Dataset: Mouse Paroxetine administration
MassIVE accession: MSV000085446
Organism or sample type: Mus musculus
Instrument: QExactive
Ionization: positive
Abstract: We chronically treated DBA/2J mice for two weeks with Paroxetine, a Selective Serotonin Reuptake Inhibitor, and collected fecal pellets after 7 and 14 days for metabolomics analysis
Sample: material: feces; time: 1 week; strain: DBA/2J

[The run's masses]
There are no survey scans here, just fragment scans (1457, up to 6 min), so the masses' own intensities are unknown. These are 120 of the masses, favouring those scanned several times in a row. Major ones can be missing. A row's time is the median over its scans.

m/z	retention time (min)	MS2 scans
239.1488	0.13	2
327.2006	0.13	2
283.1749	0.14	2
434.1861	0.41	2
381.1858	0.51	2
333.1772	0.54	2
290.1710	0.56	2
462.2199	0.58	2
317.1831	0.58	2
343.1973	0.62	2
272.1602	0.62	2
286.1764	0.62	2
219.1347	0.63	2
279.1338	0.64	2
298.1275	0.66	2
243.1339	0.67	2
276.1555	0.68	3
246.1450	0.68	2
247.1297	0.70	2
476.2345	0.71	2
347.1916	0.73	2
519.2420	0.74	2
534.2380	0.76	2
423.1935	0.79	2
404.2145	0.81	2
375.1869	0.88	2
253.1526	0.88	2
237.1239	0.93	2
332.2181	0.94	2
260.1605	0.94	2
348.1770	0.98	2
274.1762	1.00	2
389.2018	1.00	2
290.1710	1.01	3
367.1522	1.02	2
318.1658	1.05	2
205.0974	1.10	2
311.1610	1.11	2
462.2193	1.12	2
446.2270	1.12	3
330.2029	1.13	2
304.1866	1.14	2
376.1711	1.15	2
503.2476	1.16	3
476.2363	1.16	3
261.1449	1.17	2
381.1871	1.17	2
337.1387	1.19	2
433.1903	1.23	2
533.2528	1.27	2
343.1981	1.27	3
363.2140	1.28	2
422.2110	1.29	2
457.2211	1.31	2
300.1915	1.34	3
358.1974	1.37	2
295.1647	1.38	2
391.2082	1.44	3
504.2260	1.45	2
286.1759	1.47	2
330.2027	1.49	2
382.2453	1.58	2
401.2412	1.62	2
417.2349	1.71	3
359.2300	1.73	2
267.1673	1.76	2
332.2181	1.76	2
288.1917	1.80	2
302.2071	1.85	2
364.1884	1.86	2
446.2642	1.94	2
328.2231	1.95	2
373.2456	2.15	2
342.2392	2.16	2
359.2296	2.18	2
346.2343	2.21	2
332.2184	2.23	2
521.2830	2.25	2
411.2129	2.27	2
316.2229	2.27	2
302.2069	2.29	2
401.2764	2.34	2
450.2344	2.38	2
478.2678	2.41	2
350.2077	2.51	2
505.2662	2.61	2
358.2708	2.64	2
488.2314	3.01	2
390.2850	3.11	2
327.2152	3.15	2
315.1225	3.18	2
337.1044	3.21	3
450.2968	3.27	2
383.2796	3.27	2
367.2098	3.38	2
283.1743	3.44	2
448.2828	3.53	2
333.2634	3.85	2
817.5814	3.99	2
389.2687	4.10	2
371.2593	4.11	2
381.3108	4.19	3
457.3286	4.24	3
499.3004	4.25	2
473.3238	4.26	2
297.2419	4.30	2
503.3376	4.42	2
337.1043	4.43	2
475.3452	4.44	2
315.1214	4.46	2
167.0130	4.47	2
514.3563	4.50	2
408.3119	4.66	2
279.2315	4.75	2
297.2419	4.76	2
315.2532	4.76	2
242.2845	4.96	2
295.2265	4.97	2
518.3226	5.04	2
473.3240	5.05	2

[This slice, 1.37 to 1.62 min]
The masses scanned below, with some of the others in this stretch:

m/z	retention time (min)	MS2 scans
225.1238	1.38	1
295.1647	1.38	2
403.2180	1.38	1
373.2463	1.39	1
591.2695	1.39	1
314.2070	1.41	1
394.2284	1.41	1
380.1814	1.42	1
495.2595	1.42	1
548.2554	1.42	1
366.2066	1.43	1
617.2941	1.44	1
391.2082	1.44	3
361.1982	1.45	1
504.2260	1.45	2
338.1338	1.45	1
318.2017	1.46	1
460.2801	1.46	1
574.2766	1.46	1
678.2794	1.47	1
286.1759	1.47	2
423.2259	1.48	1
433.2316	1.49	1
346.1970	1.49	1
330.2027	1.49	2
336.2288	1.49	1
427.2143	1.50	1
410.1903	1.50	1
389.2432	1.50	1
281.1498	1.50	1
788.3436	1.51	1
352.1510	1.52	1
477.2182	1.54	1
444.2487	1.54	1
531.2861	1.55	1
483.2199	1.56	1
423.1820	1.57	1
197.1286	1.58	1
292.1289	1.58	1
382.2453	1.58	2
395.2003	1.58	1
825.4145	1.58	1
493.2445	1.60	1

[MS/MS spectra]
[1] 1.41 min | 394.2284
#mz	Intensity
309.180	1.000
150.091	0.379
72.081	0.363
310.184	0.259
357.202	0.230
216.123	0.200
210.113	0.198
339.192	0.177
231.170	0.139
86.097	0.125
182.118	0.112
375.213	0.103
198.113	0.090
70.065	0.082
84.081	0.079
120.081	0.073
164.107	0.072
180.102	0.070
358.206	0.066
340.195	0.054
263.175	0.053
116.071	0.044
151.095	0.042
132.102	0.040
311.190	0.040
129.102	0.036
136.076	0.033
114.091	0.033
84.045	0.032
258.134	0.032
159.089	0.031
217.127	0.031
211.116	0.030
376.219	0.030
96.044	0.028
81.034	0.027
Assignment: By mass alone: 86.097 C5H12N+, 84.081 C5H10N+, 72.081 C4H10N+, 70.065 C4H8N+.

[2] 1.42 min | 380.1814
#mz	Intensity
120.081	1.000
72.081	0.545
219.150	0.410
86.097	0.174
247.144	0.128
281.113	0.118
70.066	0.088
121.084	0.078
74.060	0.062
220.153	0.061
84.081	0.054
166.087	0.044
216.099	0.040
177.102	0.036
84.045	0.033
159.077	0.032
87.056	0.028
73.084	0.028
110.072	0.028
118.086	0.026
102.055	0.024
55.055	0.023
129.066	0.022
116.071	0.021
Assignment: Tentatively Val-Phe-Asp, CC(C)C(N)C(=O)NC(Cc1ccccc1)C(=O)NC(CC(=O)O)C(=O)O or a related isomer (C18H25N3O6, [M+H]+). Class: Polypeptides.
Annotated peaks: 281.113 = C13H17N2O5+ (loss of C5H9NO) | 247.144 = C14H19N2O2+ | 219.150 = C13H19N2O+ | 216.099 = C8H14N3O4+ | 166.087 = C9H12NO2+ | 86.097 = C5H12N+ | 84.081 = C5H10N+ | 74.060 = C3H8NO+ | 72.081 = C4H10N+ | 70.066 = C4H8N+

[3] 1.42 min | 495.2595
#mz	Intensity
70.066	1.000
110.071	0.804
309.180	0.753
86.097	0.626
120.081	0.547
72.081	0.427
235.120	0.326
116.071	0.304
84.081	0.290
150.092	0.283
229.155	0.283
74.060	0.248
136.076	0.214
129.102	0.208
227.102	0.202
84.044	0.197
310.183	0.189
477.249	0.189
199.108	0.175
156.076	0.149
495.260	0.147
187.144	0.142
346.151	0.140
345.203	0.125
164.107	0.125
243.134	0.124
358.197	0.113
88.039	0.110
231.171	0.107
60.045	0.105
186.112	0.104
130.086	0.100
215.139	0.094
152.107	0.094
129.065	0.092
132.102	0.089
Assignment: C22H35N6O7+; most likely C22H34N6O7 as [M+H]+. No structure assigned.
Candidates for C22H34N6O7 [M+H]+, with the chance of each: CCC(C)C(NC(=O)C(CCC(=O)O)NC(=O)C1CCCN1C(=O)C(N)Cc1cnc[nH]1)C(=O)O (in silico), p=7% | CC(C)CC(NC(=O)C(CCC(=O)O)NC(=O)C1CCCN1C(=O)C(N)Cc1cnc[nH]1)C(=O)O (in silico), p=6% | something else, p=87%
Annotated peaks: 495.260 = C22H35N6O7+ (precursor) | 477.249 = C22H33N6O6+ (loss of H2O) | 358.197 = C16H28N3O6+ | 346.151 = C16H20N5O4+ | 309.180 = C16H25N2O4+ | 235.120 = C11H15N4O2+ | 231.171 = C11H23N2O3+ | 229.155 = C11H21N2O3+ | 227.102 = C10H15N2O4+ | 215.139 = C10H19N2O3+ | 199.108 = C9H15N2O3+ | 187.144 = C9H19N2O2+ | 186.112 = C9H16NO3+ | 164.107 = C10H14NO+ | 156.076 = C6H10N3O2+ | 152.107 = C9H14NO+ | 150.092 = C9H12NO+ | 136.076 = C8H10NO+ | 132.102 = C6H14NO2+ | 130.086 = C6H12NO2+ | 129.102 = C6H13N2O+ | 129.065 = C5H9N2O2+ | 116.071 = C5H10NO2+ | 110.071 = C5H8N3+ | 88.039 = C3H6NO2+ | 86.097 = C5H12N+ | 84.081 = C5H10N+ | 84.044 = C4H6NO+ | 74.060 = C3H8NO+ | 72.081 = C4H10N+ | 70.066 = C4H8N+ | 60.045 = C2H6NO+

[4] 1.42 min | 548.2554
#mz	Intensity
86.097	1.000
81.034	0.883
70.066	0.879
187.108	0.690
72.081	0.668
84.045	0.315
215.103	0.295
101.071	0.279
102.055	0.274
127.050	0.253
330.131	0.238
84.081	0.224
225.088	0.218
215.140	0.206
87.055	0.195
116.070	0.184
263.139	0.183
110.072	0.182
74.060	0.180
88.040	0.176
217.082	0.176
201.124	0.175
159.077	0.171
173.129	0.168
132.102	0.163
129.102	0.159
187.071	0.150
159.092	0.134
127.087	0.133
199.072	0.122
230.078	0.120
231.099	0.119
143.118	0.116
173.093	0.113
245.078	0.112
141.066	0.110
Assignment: Ion formula probably C22H38N5O11+. This scan alone may not settle the call.
Annotated peaks: 330.131 = C13H20N3O7+ | 263.139 = C14H19N2O3+ | 245.078 = C9H13N2O6+ | 231.099 = C9H15N2O5+ | 230.078 = C8H12N3O5+ | 225.088 = C10H13N2O4+ | 217.082 = C8H13N2O5+ | 215.140 = C10H19N2O3+ | 215.103 = C9H15N2O4+ | 201.124 = C9H17N2O3+ | 199.072 = C8H11N2O4+ | 187.108 = C8H15N2O3+ | 187.071 = C7H11N2O4+ | 173.129 = C8H17N2O2+ | 173.093 = C7H13N2O3+ | 159.092 = C10H11N2+ | 159.077 = C6H11N2O3+ | 143.118 = C7H15N2O+ | 141.066 = C6H9N2O2+ | 132.102 = C6H14NO2+ | 129.102 = C6H13N2O+ | 127.087 = C6H11N2O+ | 127.050 = C5H7N2O2+ | 116.070 = C5H10NO2+ | 110.072 = C5H8N3+ | 102.055 = C4H8NO2+ | 101.071 = C4H9N2O+ | 88.040 = C3H6NO2+ | 87.055 = C3H7N2O+ | 86.097 = C5H12N+ | 84.081 = C5H10N+ | 84.045 = C4H6NO+ | 81.034 = C5H5O+ | 74.060 = C3H8NO+ | 72.081 = C4H10N+ | 70.066 = C4H8N+

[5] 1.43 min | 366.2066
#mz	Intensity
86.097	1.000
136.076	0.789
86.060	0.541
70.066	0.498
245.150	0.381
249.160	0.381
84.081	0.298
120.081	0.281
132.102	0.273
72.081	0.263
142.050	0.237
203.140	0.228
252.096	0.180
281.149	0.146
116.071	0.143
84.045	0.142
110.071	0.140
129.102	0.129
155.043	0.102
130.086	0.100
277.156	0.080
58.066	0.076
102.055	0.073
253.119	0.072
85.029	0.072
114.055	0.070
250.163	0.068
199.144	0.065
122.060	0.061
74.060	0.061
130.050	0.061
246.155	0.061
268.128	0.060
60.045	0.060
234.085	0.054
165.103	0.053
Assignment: Ion formula probably C15H32N3O5S+. Another ion of the same compound would help confirm this.
Annotated peaks: 249.160 = C14H21N2O2+ | 245.150 = C11H21N2O4+ | 203.140 = C9H19N2O3+ | 199.144 = C10H19N2O2+ | 165.103 = C9H13N2O+ | 142.050 = C6H8NO3+ | 136.076 = C8H10NO+ | 132.102 = C6H14NO2+ | 130.086 = C6H12NO2+ | 130.050 = C5H8NO3+ | 129.102 = C6H13N2O+ | 122.060 = C7H8NO+ | 116.071 = C5H10NO2+ | 114.055 = C5H8NO2+ | 110.071 = C5H8N3+ | 102.055 = C4H8NO2+ | 86.097 = C5H12N+ | 86.060 = C4H8NO+ | 85.029 = C4H5O2+ | 84.081 = C5H10N+ | 84.045 = C4H6NO+ | 74.060 = C3H8NO+ | 72.081 = C4H10N+ | 70.066 = C4H8N+ | 60.045 = C2H6NO+ | 58.066 = C3H8N+

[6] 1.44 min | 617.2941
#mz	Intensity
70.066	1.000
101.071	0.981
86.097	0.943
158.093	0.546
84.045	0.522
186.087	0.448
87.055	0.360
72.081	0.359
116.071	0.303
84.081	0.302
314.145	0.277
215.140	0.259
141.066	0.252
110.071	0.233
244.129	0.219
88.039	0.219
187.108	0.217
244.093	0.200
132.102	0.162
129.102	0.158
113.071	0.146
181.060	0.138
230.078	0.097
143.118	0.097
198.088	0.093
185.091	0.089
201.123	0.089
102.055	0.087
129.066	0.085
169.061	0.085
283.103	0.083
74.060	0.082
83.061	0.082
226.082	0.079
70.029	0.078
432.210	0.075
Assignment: Ion formula probably C29H41N6O9+. The call may need more than this one scan.
Annotated peaks: 432.210 = C17H30N5O8+ | 244.129 = C10H18N3O4+ | 244.093 = C9H14N3O5+ | 230.078 = C8H12N3O5+ | 226.082 = C9H12N3O4+ | 215.140 = C10H19N2O3+ | 201.123 = C9H17N2O3+ | 198.088 = C8H12N3O3+ | 187.108 = C8H15N2O3+ | 186.087 = C7H12N3O3+ | 169.061 = C7H9N2O3+ | 158.093 = C6H12N3O2+ | 143.118 = C7H15N2O+ | 141.066 = C6H9N2O2+ | 132.102 = C6H14NO2+ | 129.102 = C6H13N2O+ | 129.066 = C5H9N2O2+ | 116.071 = C5H10NO2+ | 113.071 = C5H9N2O+ | 110.071 = C5H8N3+ | 102.055 = C4H8NO2+ | 101.071 = C4H9N2O+ | 88.039 = C3H6NO2+ | 87.055 = C3H7N2O+ | 86.097 = C5H12N+ | 84.081 = C5H10N+ | 84.045 = C4H6NO+ | 83.061 = C4H7N2+ | 74.060 = C3H8NO+ | 72.081 = C4H10N+ | 70.066 = C4H8N+ | 70.029 = C3H4NO+

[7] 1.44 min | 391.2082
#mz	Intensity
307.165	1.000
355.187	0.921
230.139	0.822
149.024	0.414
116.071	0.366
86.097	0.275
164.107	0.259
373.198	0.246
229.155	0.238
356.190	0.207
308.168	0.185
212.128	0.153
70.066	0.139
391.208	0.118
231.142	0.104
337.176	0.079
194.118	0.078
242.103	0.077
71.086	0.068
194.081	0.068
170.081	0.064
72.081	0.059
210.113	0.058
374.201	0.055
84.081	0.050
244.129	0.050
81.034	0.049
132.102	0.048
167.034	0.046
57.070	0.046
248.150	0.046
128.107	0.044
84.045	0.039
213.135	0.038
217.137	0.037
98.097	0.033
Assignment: Ion formula probably C17H31N2O8+. The call may need more than this one scan.
Annotated peaks: 391.208 = C17H31N2O8+ (precursor) | 373.198 = C17H29N2O7+ (loss of H2O) | 355.187 = C17H27N2O6+ (loss of 2 H2O) | 337.176 = C17H25N2O5+ (loss of 3 H2O) | 307.165 = C16H23N2O4+ | 248.150 = C11H22NO5+ | 242.103 = C11H16NO5+ | 230.139 = C11H20NO4+ | 229.155 = C11H21N2O3+ | 212.128 = C11H18NO3+ | 210.113 = C11H16NO3+ | 194.118 = C11H16NO2+ | 194.081 = C10H12NO3+ | 170.081 = C8H12NO3+ | 167.034 = C8H7O4+ | 164.107 = C10H14NO+ | 149.024 = C8H5O3+ | 132.102 = C6H14NO2+ | 128.107 = C7H14NO+ | 116.071 = C5H10NO2+ | 86.097 = C5H12N+ | 84.081 = C5H10N+ | 81.034 = C5H5O+ | 72.081 = C4H10N+ | 71.086 = C5H11+ | 70.066 = C4H8N+ | 57.070 = C4H9+

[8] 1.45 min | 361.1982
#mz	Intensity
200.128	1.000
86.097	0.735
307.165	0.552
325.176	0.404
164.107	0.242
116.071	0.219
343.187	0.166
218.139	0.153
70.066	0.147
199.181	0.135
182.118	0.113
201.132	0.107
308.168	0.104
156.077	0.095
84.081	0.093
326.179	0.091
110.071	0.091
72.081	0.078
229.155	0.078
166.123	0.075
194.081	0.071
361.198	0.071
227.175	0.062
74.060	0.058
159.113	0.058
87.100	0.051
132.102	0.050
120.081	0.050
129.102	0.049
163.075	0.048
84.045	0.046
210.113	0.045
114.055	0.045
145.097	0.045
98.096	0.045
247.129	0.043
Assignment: C16H29N2O7+; most likely C16H28N2O7 as [M+H]+. No structure assigned. Class: Carboxylic acids and derivatives.
Annotated peaks: 361.198 = C16H29N2O7+ (precursor) | 343.187 = C16H27N2O6+ (loss of H2O) | 325.176 = C16H25N2O5+ (loss of 2 H2O) | 307.165 = C16H23N2O4+ (loss of 3 H2O) | 247.129 = C10H19N2O5+ | 229.155 = C11H21N2O3+ | 227.175 = C12H23N2O2+ | 218.139 = C10H20NO4+ | 210.113 = C11H16NO3+ | 200.128 = C10H18NO3+ | 199.181 = C11H23N2O+ | 194.081 = C10H12NO3+ | 182.118 = C10H16NO2+ | 166.123 = C10H16NO+ | 164.107 = C10H14NO+ | 163.075 = C10H11O2+ | 159.113 = C7H15N2O2+ | 145.097 = C6H13N2O2+ | 132.102 = C6H14NO2+ | 129.102 = C6H13N2O+ | 116.071 = C5H10NO2+ | 114.055 = C5H8NO2+ | 98.096 = C6H12N+ | 86.097 = C5H12N+ | 84.081 = C5H10N+ | 84.045 = C4H6NO+ | 74.060 = C3H8NO+ | 72.081 = C4H10N+ | 70.066 = C4H8N+

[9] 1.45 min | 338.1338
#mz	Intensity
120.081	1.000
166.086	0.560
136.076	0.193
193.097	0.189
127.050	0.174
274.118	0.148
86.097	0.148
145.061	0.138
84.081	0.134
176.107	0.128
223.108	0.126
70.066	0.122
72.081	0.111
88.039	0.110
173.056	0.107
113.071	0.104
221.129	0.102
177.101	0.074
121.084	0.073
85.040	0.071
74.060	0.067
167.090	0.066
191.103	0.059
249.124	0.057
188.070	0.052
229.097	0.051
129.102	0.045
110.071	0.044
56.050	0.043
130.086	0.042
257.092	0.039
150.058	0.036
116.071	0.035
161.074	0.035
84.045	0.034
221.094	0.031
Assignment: Tentatively Asp-Gly-Phe, NC(CC(=O)O)C(=O)NCC(=O)NC(Cc1ccccc1)C(=O)O or a related isomer (C15H19N3O6, [M+H]+).
Candidates for C15H19N3O6 [M+H]+, with the chance of each: Asp-Gly-Phe, NC(CC(=O)O)C(=O)NCC(=O)NC(Cc1ccccc1)C(=O)O, p=11% | something else, p=89%
Annotated peaks: 274.118 = C14H16N3O3+ (loss of CH2O2 + H2O) | 249.124 = C13H17N2O3+ (loss of C2H3NO3) | 229.097 = C13H13N2O2+ | 223.108 = C11H15N2O3+ | 221.129 = C12H17N2O2+ | 193.097 = C10H13N2O2+ | 191.103 = C7H15N2O4+ | 188.070 = C11H10NO2+ | 176.107 = C11H14NO+ | 173.056 = C6H9N2O4+ | 166.086 = C9H12NO2+ | 145.061 = C5H9N2O3+ | 136.076 = C8H10NO+ | 130.086 = C6H12NO2+ | 129.102 = C6H13N2O+ | 127.050 = C5H7N2O2+ | 113.071 = C5H9N2O+ | 110.071 = C5H8N3+ | 88.039 = C3H6NO2+ | 86.097 = C5H12N+ | 85.040 = C3H5N2O+ | 84.081 = C5H10N+ | 74.060 = C3H8NO+ | 72.081 = C4H10N+ | 70.066 = C4H8N+ | 56.050 = C3H6N+

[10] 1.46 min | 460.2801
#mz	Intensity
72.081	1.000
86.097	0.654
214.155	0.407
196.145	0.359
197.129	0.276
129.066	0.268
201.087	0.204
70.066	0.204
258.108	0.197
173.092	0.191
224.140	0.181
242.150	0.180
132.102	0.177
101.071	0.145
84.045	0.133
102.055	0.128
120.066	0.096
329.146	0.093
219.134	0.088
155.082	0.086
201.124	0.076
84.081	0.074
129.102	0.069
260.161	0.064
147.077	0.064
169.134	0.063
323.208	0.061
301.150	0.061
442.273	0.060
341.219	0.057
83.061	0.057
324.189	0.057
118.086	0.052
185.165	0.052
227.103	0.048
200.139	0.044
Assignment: C20H38N5O7+; most likely C20H37N5O7 as [M+H]+. No structure assigned.
Annotated peaks: 341.219 = C16H29N4O4+ | 329.146 = C13H21N4O6+ | 324.189 = C11H26N5O6+ | 301.150 = C12H21N4O5+ | 260.161 = C11H22N3O4+ | 258.108 = C10H16N3O5+ | 242.150 = C11H20N3O3+ | 227.103 = C10H15N2O4+ | 224.140 = C11H18N3O2+ | 219.134 = C9H19N2O4+ | 214.155 = C10H20N3O2+ | 201.124 = C9H17N2O3+ | 201.087 = C8H13N2O4+ | 200.139 = C9H18N3O2+ | 197.129 = C10H17N2O2+ | 196.145 = C10H18N3O+ | 185.165 = C10H21N2O+ | 173.092 = C7H13N2O3+ | 169.134 = C9H17N2O+ | 155.082 = C7H11N2O2+ | 147.077 = C5H11N2O3+ | 132.102 = C6H14NO2+ | 129.102 = C6H13N2O+ | 129.066 = C5H9N2O2+ | 118.086 = C5H12NO2+ | 102.055 = C4H8NO2+ | 101.071 = C4H9N2O+ | 86.097 = C5H12N+ | 84.081 = C5H10N+ | 84.045 = C4H6NO+ | 83.061 = C4H7N2+ | 72.081 = C4H10N+ | 70.066 = C4H8N+

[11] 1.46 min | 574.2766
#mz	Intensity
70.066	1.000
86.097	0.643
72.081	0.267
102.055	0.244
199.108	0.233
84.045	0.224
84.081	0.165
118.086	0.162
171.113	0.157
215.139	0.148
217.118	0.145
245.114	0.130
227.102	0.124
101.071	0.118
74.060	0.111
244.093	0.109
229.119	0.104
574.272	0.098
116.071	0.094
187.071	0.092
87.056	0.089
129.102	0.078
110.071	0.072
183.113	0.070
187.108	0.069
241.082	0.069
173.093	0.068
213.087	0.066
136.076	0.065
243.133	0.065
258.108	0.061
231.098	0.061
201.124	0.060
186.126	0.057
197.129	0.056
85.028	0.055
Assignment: By mass alone: 118.086 C5H12NO2+, 116.071 C5H10NO2+, 102.055 C4H8NO2+, 101.071 C4H9N2O+, 87.056 C3H7N2O+, 86.097 C5H12N+, 85.028 C4H5O2+, 84.081 C5H10N+, 84.045 C4H6NO+, 74.060 C3H8NO+, 72.081 C4H10N+, 70.066 C4H8N+. Commonly read as 86.097 (leucine or isoleucine immonium), 84.081 (lysine or pipecolate immonium), 84.045 (glutamate or glutamine fragment), though other structures fit.

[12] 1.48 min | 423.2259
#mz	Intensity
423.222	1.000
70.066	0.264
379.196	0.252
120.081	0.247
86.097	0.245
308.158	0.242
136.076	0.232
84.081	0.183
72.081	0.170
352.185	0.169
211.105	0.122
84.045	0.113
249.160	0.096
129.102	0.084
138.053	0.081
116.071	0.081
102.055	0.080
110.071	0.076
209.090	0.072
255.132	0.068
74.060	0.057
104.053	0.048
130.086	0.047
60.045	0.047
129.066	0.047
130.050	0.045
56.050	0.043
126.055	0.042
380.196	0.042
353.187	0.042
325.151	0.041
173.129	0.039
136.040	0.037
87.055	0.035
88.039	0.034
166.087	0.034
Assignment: By mass alone: 130.050 C5H8NO3+, 116.071 C5H10NO2+, 102.055 C4H8NO2+, 88.039 C3H6NO2+, 87.055 C3H7N2O+, 86.097 C5H12N+, 84.081 C5H10N+, 84.045 C4H6NO+, 74.060 C3H8NO+, 72.081 C4H10N+, 70.066 C4H8N+, 60.045 C2H6NO+, 56.050 C3H6N+. Commonly read as 86.097 (leucine or isoleucine immonium), 84.081 (lysine or pipecolate immonium), 84.045 (glutamate or glutamine fragment), though other structures fit.

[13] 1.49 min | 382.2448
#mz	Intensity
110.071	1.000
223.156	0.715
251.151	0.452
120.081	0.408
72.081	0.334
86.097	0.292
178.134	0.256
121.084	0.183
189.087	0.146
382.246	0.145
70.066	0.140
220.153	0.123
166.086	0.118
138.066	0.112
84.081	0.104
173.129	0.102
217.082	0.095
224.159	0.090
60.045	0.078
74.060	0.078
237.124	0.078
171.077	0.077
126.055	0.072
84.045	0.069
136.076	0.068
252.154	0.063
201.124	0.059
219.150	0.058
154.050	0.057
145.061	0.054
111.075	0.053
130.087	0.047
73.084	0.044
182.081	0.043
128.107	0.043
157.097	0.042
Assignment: Tentatively CCC(C)C(NC(=O)C(Cc1cnc[nH]1)NC(=O)C(N)CC(C)C)C(=O)O or a related isomer (C18H31N5O4, [M+H]+).
Annotated peaks: 382.246 = C18H32N5O4+ (precursor) | 251.151 = C12H19N4O2+ | 237.124 = C12H17N2O3+ | 223.156 = C11H19N4O+ | 219.150 = C13H19N2O+ | 201.124 = C9H17N2O3+ | 189.087 = C7H13N2O4+ | 182.081 = C9H12NO3+ | 178.134 = C10H16N3+ | 173.129 = C8H17N2O2+ | 171.077 = C7H11N2O3+ | 166.086 = C9H12NO2+ | 157.097 = C7H13N2O2+ | 154.050 = C7H8NO3+ | 145.061 = C5H9N2O3+ | 138.066 = C6H8N3O+ | 136.076 = C8H10NO+ | 130.087 = C6H12NO2+ | 128.107 = C7H14NO+ | 126.055 = C6H8NO2+ | 110.071 = C5H8N3+ | 86.097 = C5H12N+ | 84.081 = C5H10N+ | 84.045 = C4H6NO+ | 74.060 = C3H8NO+ | 72.081 = C4H10N+ | 70.066 = C4H8N+ | 60.045 = C2H6NO+

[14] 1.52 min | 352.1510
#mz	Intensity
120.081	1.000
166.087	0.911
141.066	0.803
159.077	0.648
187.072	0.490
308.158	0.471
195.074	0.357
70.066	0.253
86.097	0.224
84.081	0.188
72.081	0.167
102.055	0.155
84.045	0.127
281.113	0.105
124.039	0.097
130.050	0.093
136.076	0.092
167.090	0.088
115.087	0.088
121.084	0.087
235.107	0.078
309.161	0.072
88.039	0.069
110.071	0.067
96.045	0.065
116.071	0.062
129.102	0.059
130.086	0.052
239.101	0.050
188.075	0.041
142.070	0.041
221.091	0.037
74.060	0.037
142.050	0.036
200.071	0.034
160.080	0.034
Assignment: Tentatively Gly-Glu-Phe, NCC(=O)NC(CCC(=O)O)C(=O)NC(Cc1ccccc1)C(=O)O or a related isomer (C16H21N3O6, [M+H]+).
Annotated peaks: 281.113 = C13H17N2O5+ (loss of C3H5NO) | 235.107 = C12H15N2O3+ | 187.072 = C7H11N2O4+ | 166.087 = C9H12NO2+ | 159.077 = C6H11N2O3+ | 141.066 = C6H9N2O2+ | 136.076 = C8H10NO+ | 130.086 = C6H12NO2+ | 130.050 = C5H8NO3+ | 129.102 = C6H13N2O+ | 124.039 = C6H6NO2+ | 116.071 = C5H10NO2+ | 115.087 = C5H11N2O+ | 110.071 = C5H8N3+ | 102.055 = C4H8NO2+ | 96.045 = C5H6NO+ | 88.039 = C3H6NO2+ | 86.097 = C5H12N+ | 84.081 = C5H10N+ | 84.045 = C4H6NO+ | 72.081 = C4H10N+ | 70.066 = C4H8N+

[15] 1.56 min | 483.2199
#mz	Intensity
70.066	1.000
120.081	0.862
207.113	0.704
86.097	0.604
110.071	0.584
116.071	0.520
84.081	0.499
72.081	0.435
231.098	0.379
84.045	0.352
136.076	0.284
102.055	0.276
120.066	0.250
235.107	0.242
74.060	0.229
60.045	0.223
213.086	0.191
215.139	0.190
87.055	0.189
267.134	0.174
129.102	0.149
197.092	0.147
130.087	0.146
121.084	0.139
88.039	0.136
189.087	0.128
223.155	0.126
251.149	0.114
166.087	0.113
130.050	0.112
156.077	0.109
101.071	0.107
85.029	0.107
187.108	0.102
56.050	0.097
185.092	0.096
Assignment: By mass alone: 130.087 C6H12NO2+, 130.050 C5H8NO3+, 116.071 C5H10NO2+, 102.055 C4H8NO2+, 101.071 C4H9N2O+, 88.039 C3H6NO2+, 87.055 C3H7N2O+, 86.097 C5H12N+, 85.029 C4H5O2+, 84.081 C5H10N+, 84.045 C4H6NO+, 74.060 C3H8NO+, 72.081 C4H10N+, 70.066 C4H8N+, 60.045 C2H6NO+, 56.050 C3H6N+. Commonly read as 86.097 (leucine or isoleucine immonium), 84.081 (lysine or pipecolate immonium), 84.045 (glutamate or glutamine fragment), though other structures fit.

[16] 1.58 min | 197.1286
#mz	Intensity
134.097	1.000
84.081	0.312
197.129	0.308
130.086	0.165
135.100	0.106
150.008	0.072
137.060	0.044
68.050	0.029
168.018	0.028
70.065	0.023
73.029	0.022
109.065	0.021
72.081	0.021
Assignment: [M+H]+ of C10H16N2O2; best candidate, uncertain: alpha-Amino-1H-pyrrole-1-hexanoic acid, NC(CCCCn1cccc1)C(=O)O.
Candidates for C10H16N2O2 [M+H]+, with the chance of each: alpha-Amino-1H-pyrrole-1-hexanoic acid, NC(CCCCn1cccc1)C(=O)O, p=61% | Amyclenomycin, NC1C=CC(CCC(N)C(=O)O)C=C1, p=6% | something else, p=33%
Annotated peaks: 197.129 = C10H17N2O2+ (precursor) | 137.060 = C8H9O2+ (loss of C2H8N2) | 134.097 = C9H12N+ (loss of CH5NO2) | 130.086 = C6H12NO2+ (loss of C4H5N) | 84.081 = C5H10N+

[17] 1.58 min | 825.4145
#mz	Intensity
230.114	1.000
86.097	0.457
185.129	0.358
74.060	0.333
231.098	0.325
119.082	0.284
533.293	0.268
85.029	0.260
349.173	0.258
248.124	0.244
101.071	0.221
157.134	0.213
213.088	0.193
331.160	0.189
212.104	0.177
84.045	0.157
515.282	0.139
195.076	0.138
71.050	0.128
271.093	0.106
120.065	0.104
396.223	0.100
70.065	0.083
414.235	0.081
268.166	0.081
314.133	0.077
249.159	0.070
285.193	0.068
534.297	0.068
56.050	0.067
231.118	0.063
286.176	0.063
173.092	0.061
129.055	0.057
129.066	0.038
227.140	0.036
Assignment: By mass alone: 173.092 C7H13N2O3+, 129.055 C6H9O3+, 119.082 C4H11N2O2+, 101.071 C4H9N2O+, 86.097 C5H12N+, 85.029 C4H5O2+, 84.045 C4H6NO+, 74.060 C3H8NO+, 71.050 C4H7O+, 70.065 C4H8N+, 56.050 C3H6N+. Commonly read as 86.097 (leucine or isoleucine immonium), 84.045 (glutamate or glutamine fragment), though other structures fit.

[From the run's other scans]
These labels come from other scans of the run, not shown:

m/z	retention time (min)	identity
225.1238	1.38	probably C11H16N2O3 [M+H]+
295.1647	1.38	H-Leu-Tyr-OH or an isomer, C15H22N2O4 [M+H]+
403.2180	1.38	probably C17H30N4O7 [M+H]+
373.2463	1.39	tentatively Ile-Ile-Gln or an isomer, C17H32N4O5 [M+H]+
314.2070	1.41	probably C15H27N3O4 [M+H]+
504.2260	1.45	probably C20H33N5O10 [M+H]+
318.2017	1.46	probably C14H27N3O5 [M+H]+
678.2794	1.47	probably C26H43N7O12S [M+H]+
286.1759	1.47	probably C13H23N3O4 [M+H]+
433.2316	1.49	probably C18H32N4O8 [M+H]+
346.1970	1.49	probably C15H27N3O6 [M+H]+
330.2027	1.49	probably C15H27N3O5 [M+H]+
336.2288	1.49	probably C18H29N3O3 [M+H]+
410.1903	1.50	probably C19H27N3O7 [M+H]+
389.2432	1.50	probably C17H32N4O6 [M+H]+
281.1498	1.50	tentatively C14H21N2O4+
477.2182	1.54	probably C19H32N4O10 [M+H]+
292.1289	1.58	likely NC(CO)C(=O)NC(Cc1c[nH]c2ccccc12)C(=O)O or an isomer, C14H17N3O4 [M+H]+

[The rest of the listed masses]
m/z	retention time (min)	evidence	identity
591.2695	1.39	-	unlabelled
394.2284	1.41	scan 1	unlabelled
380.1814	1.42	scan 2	tentatively Val-Phe-Asp or an isomer, C18H25N3O6 [M+H]+
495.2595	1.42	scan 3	probably C22H34N6O7 [M+H]+
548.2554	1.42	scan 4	tentatively C22H38N5O11+
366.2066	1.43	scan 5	tentatively C15H32N3O5S+
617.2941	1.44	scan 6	tentatively C29H41N6O9+
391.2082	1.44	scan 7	tentatively C17H31N2O8+
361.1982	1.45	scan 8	probably C16H28N2O7 [M+H]+
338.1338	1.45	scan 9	tentatively Asp-Gly-Phe or an isomer, C15H19N3O6 [M+H]+
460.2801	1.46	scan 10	probably C20H37N5O7 [M+H]+
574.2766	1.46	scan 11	unlabelled
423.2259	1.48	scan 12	unlabelled
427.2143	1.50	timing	probably [M+NH4]+ of the molecule that gives 410.1903 (C19H27N3O7)
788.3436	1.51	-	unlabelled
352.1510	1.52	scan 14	tentatively Gly-Glu-Phe or an isomer, C16H21N3O6 [M+H]+
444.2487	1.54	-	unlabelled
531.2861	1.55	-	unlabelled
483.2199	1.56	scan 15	unlabelled
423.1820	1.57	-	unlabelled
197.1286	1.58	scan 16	tentatively alpha-Amino-1H-pyrrole-1-hexanoic acid, C10H16N2O2 [M+H]+
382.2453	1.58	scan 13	tentatively CCC(C)C(NC(=O)C(Cc1cnc[nH]1)NC(=O)C(N)CC(C)C)C(=O)O or an isomer, C18H31N5O4 [M+H]+
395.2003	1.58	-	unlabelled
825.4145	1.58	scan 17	unlabelled
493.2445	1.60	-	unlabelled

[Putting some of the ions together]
- At 1.50 min, 2 masses probably come from one molecule, C19H27N3O7: 410.1903 [M+H]+ and 427.2143 [M+NH4]+.